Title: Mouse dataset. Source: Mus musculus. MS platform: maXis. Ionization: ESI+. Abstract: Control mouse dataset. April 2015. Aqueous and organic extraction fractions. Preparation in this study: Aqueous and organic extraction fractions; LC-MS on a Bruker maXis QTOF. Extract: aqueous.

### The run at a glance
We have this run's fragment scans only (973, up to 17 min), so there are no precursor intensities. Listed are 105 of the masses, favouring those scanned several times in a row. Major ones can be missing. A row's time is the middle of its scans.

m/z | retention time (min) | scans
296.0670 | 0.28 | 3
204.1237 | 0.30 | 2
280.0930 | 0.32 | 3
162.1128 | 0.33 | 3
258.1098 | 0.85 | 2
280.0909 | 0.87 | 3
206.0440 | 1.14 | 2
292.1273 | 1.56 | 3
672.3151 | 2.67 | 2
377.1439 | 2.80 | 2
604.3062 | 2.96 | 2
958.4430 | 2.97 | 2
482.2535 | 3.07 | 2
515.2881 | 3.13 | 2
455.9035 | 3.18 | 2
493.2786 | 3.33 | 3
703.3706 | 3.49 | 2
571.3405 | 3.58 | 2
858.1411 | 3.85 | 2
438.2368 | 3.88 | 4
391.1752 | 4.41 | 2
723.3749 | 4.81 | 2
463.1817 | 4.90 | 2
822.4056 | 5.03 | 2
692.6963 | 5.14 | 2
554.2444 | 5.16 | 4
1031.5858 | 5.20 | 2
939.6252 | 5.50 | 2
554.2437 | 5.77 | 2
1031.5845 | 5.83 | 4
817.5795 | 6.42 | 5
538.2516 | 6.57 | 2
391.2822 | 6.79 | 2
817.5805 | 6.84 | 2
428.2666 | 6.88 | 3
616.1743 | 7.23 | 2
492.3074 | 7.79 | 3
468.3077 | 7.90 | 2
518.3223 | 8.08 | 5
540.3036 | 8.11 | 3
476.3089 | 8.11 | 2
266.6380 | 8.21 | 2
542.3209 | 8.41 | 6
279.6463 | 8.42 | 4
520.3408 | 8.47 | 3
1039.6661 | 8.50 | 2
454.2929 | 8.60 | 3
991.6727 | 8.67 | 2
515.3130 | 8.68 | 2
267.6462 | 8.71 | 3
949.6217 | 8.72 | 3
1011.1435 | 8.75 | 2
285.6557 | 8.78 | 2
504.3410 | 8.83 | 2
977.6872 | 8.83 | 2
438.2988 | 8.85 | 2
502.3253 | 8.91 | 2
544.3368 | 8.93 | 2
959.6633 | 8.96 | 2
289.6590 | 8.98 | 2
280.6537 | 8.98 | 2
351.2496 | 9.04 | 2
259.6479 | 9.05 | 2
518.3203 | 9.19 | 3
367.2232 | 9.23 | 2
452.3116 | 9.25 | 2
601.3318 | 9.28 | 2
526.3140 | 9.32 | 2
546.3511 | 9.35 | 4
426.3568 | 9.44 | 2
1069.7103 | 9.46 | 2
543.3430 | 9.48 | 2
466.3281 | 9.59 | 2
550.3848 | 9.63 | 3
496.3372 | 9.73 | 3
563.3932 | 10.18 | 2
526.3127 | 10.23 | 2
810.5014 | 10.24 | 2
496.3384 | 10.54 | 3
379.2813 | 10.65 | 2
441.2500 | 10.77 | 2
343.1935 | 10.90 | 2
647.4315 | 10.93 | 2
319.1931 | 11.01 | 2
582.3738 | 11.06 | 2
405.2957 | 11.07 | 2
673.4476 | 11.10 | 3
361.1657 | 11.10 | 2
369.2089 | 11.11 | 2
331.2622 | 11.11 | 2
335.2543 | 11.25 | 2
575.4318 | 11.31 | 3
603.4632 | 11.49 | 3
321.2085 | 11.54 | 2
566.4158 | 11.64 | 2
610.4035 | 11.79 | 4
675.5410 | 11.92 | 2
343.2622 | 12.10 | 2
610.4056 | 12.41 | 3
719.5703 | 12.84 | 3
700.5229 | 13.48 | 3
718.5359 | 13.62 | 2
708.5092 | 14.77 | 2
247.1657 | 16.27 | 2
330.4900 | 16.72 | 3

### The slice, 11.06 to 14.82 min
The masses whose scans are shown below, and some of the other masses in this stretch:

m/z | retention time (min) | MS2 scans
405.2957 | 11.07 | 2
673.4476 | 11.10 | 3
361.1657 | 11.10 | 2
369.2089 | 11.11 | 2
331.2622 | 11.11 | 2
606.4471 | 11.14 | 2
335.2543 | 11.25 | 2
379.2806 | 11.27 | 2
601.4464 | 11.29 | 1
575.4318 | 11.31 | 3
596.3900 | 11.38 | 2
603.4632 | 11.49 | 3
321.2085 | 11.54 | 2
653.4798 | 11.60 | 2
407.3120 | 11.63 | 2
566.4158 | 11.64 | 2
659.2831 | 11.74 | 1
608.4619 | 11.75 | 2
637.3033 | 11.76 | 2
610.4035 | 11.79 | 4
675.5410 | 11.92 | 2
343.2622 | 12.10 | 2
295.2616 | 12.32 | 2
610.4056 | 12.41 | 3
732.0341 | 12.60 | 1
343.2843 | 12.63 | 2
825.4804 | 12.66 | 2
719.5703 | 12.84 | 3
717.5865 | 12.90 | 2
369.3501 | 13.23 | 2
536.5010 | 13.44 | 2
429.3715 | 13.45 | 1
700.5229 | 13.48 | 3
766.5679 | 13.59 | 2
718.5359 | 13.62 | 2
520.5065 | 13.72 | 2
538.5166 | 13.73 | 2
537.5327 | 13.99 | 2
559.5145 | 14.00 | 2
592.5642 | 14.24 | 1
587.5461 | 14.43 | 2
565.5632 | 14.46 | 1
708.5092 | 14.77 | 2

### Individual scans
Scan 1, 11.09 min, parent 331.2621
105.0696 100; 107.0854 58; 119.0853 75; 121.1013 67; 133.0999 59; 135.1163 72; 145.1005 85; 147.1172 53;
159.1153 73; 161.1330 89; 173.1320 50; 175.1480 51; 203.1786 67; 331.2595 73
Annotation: The ion is C22H35O2+.
Annotated peaks: 105.0696 C8H9+; 107.0854 C8H11+; 119.0853 C9H11+; 121.1013 C9H13+; 133.0999 C10H13+; 135.1163 C10H15+; 145.1005 C11H13+; 147.1172 C11H15+; 159.1153 C12H15+; 161.1330 C12H17+; 173.1320 C13H17+; 175.1480 C13H19+; 203.1786 C15H23+; 331.2595 C22H35O2+ precursor

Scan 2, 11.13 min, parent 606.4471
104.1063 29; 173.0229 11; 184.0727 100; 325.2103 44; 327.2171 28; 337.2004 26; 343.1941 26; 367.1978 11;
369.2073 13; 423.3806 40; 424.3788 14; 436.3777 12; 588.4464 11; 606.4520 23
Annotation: Lipid: LPC 24:1 (C32H64NO7P, [M+H]+).
Annotated peaks: 104.1063 C5H14NO+; 184.0727 C5H15NO4P+; 423.3806 C27H51O3+; 424.3788 C26H50NO3+; 436.3777 C27H50NO3+; 606.4520 C32H65NO7P+ precursor

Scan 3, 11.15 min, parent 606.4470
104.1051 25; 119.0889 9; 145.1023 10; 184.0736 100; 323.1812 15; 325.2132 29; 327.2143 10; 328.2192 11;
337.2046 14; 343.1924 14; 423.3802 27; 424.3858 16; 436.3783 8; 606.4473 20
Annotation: Ion C32H65NO7P+, likely [M+H]+ of C32H64NO7P; structure open. Class: Glycerophospholipids.
Annotated peaks: 184.0736 C5H15NO4P+; 423.3802 C27H51O3+; 436.3783 C27H50NO3+; 606.4473 C32H65NO7P+ precursor

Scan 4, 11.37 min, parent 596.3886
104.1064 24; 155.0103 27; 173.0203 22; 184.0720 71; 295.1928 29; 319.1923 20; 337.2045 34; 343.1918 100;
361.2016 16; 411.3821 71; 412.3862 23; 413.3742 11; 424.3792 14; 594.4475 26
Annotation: Tentative composition C29H59NO9P+.
Annotated peaks: 104.1064 C5H14NO+; 155.0103 C3H8O5P+; 173.0203 C3H10O6P+; 184.0720 C5H15NO4P+; 295.1928 C20H25NO+•; 319.1923 C22H25NO+•; 411.3821 C26H51O3+; 424.3792 C26H50NO3+

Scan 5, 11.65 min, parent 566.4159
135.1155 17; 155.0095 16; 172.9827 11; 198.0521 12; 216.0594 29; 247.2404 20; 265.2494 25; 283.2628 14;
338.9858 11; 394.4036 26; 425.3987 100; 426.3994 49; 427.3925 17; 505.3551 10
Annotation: [M+H]+ of LPE 24:0, C29H60NO7P (rule-based lipid annotation). The spectrum gives chain length, not branching or attachment site.
Annotated peaks: 135.1155 C10H15+; 155.0095 C3H8O5P+; 198.0521 C5H13NO5P+; 247.2404 C18H31+; 283.2628 C18H35O2+; 394.4036 C26H52NO+; 425.3987 C27H53O3+

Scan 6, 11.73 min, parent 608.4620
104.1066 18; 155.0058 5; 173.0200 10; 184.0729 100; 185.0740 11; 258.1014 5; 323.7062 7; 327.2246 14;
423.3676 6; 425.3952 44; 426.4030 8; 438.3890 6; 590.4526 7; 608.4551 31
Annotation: Level 3: LPC 24:0 | C32H66NO7P | [M+H]+. Branching and the place of the chain on the backbone are not determined.
Annotated peaks: 104.1066 C5H14NO+; 173.0200 C3H10O6P+; 184.0729 C5H15NO4P+; 425.3952 C27H53O3+; 590.4526 C32H65NO6P+ loss of H2O

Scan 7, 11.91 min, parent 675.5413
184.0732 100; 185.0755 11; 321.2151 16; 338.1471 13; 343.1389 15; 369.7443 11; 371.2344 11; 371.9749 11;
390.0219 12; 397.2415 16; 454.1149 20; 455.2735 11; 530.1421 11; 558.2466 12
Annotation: Level 3: SM 32:1;O2 | C37H75N2O6P | [M+H]+.
Annotated peaks: 184.0732 C5H15NO4P+; 321.2151 C18H29N2O3+

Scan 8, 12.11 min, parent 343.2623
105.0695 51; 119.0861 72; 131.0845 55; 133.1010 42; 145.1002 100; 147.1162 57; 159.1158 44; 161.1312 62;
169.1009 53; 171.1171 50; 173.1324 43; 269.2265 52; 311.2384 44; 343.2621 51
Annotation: The ion is C23H35O2+.
Annotated peaks: 105.0695 C8H9+; 119.0861 C9H11+; 131.0845 C10H11+; 133.1010 C10H13+; 145.1002 C11H13+; 147.1162 C11H15+; 159.1158 C12H15+; 161.1312 C12H17+; 169.1009 C13H13+; 171.1171 C13H15+; 173.1324 C13H17+; 269.2265 C20H29+ loss of C3H6O2; 343.2621 C23H35O2+ precursor

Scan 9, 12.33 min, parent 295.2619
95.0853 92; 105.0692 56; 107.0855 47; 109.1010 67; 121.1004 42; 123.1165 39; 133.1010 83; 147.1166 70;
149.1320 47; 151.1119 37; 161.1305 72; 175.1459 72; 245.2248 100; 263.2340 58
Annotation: The ion is C19H35O2+. Class: Fatty Acyls.
Annotated peaks: 95.0853 C7H11+; 105.0692 C8H9+; 107.0855 C8H11+; 109.1010 C8H13+; 121.1004 C9H13+; 123.1165 C9H15+; 133.1010 C10H13+; 147.1166 C11H15+; 149.1320 C11H17+; 151.1119 C10H15O+; 245.2248 C18H29+

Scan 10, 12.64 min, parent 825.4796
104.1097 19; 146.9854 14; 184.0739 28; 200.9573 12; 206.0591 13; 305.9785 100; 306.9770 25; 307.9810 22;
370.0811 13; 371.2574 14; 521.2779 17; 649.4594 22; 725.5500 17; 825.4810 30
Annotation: Tentative composition C46H75KO8P+. This ion alone may not settle the call.

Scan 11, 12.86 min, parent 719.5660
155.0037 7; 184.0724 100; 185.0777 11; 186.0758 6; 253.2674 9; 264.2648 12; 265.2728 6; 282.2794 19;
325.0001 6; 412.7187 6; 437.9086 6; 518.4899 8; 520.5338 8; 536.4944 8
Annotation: A weak lead: SM 34:0;O4, C39H81N2O8P, [M+H-H2O]+.
Annotated peaks: 184.0724 C5H15NO4P+; 282.2794 C18H36NO+; 518.4899 C34H64NO2+

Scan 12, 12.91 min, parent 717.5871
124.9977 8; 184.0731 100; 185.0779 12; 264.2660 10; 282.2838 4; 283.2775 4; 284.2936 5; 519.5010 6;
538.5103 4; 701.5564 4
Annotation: Lipid: SM 35:1;O2 (C40H81N2O6P, [M+H]+).
Annotated peaks: 124.9977 C4HN2O3+; 184.0731 C5H15NO4P+; 264.2660 C18H34N+; 284.2936 C18H38NO+; 701.5564 C39H78N2O6P+ loss of CH4

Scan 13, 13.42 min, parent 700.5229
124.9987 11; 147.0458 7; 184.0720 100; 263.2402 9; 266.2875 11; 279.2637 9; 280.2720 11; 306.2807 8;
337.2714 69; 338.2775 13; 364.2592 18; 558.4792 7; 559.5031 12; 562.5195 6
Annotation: Tentative composition C39H75NO7P+. Class: Glycerophospholipids.
Annotated peaks: 124.9987 C2H6O4P+; 184.0720 C5H15NO4P+; 337.2714 C21H37O3+; 364.2592 C18H39NO4P+; 559.5031 C37H67O3+; 562.5195 C36H68NO3+

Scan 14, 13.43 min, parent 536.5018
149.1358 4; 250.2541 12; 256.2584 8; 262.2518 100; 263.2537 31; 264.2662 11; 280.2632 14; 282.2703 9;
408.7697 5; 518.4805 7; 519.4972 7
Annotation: Ion C34H66NO3+, likely [M+H]+ of C34H65NO3; structure open. Class: Sphingolipids.
Annotated peaks: 262.2518 C18H32N+; 264.2662 C18H34N+; 280.2632 C18H34NO+

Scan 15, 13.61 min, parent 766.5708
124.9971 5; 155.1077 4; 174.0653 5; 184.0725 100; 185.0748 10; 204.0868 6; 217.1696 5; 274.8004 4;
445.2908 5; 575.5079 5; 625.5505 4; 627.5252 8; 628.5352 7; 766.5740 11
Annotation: Lipid: PC O-36:5 (C44H80NO7P, [M+H]+).
Annotated peaks: 184.0725 C5H15NO4P+; 625.5505 C42H73O3+; 766.5740 C44H81NO7P+ precursor

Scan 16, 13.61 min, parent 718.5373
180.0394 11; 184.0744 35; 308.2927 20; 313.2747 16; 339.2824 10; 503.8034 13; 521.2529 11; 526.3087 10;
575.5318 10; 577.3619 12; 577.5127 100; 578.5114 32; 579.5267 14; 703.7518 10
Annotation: The ion is C39H77NO8P+. Class: Glycerophospholipids.
Annotated peaks: 308.2927 C20H38NO+; 578.5114 C36H68NO4+

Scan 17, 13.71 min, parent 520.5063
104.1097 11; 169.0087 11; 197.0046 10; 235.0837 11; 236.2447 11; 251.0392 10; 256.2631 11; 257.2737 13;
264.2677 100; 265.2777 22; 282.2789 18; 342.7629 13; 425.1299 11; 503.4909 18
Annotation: Fragments are those of a ceramide. Mass fits Cer 18:1;O2/16:0, C34H67NO3, as [M+H-H2O]+.
Annotated peaks: 256.2631 C16H34NO+; 264.2677 C18H34N+; 282.2789 C18H36NO+

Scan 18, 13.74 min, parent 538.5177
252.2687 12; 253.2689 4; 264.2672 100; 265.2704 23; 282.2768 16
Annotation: Comes out with scan 17, and the two masses fit one molecule, C34H67NO3, as [M+H-H2O]+ there and [M+H]+ here. [M+H]+ of Cer 18:1;O2/16:0, C34H67NO3 (rule-based lipid annotation).
Annotated peaks: 252.2687 C17H34N+; 264.2672 C18H34N+; 282.2768 C18H36NO+

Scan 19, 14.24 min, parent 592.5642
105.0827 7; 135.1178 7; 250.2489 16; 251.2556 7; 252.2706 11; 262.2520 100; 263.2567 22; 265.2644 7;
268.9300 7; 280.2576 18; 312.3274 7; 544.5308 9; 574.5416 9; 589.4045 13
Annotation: Probably Cer 38:2;O2, C38H73NO3, as [M+H]+.
Annotated peaks: 262.2520 C18H32N+

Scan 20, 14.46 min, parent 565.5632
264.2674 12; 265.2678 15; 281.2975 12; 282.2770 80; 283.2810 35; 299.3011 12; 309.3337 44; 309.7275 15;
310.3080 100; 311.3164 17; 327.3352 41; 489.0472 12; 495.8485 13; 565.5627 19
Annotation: Tentative composition C36H73N2O2+.
Annotated peaks: 264.2674 C18H34N+; 282.2770 C18H36NO+; 310.3080 C20H40NO+; 327.3352 C20H43N2O+; 565.5627 C36H73N2O2+ precursor
Ranked candidates for C36H72N2O2 [M+H]+: N-[2-(hexadecanoylamino)ethyl]octadecanamide, CCCCCCCCCCCCCCCCCC(=O)NCCNC(=O)CCCCCCCCCCCCCCC, p=0.23; N-[4-(hexadecanoylamino)butyl]hexadecanamide, CCCCCCCCCCCCCCCC(=O)NCCCCNC(=O)CCCCCCCCCCCCCCC, p=0.13; not listed, p=0.64

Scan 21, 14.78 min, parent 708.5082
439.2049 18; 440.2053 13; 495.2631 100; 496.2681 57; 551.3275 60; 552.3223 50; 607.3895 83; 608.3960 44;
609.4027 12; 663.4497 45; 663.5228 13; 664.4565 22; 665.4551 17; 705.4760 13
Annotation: Mass differences fit C2H7N to 663.4497. Tentative formulas, best first: C37H76NO7P2+, score 0.23. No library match.

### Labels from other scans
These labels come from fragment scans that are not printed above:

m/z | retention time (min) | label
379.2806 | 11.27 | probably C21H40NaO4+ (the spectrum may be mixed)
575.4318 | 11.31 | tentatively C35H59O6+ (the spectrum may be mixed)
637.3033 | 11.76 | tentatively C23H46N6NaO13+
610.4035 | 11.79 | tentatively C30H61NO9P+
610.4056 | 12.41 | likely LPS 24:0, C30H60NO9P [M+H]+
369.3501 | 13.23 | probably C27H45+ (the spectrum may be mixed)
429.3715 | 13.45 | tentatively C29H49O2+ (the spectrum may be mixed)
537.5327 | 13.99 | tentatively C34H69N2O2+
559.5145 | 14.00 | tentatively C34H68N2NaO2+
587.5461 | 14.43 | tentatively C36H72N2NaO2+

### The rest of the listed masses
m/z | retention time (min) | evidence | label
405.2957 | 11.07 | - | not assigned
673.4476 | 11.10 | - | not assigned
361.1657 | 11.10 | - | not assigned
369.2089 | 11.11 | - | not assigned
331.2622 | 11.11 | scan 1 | C22H35O2+
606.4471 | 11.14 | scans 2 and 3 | LPC 24:1, C32H64NO7P [M+H]+
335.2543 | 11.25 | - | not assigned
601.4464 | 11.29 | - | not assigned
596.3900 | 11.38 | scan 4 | tentatively C29H59NO9P+
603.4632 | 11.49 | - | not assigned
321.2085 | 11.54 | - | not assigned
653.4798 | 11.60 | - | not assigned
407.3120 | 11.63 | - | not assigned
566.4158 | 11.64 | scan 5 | LPE 24:0, C29H60NO7P [M+H]+
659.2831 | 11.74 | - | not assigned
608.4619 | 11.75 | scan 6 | LPC 24:0, C32H66NO7P [M+H]+
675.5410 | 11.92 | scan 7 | SM 32:1;O2, C37H75N2O6P [M+H]+
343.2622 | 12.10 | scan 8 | C23H35O2+
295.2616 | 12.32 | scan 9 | C19H35O2+
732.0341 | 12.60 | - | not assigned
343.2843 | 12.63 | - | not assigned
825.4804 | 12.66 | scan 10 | tentatively C46H75KO8P+
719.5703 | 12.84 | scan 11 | tentatively SM 34:0;O4, C39H81N2O8P [M+H-H2O]+
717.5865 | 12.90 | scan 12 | SM 35:1;O2, C40H81N2O6P [M+H]+
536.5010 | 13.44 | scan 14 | probably C34H65NO3 [M+H]+
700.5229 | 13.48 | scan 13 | tentatively C39H75NO7P+
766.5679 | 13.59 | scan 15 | PC O-36:5, C44H80NO7P [M+H]+
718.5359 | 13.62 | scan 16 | C39H77NO8P+
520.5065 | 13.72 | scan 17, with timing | probably [M+H-H2O]+ of the molecule that gives 538.5166 (Cer 18:1;O2/16:0)
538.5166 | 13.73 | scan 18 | Cer 18:1;O2/16:0, C34H67NO3 [M+H]+
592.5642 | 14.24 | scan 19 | likely Cer 38:2;O2, C38H73NO3 [M+H]+
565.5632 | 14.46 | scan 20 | tentatively C36H73N2O2+
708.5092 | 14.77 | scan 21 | not assigned

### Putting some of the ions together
- At 13.73 min, 2 masses probably come from one molecule, Cer 18:1;O2/16:0 (C34H67NO3): 538.5166 [M+H]+ and 520.5065 [M+H-H2O]+.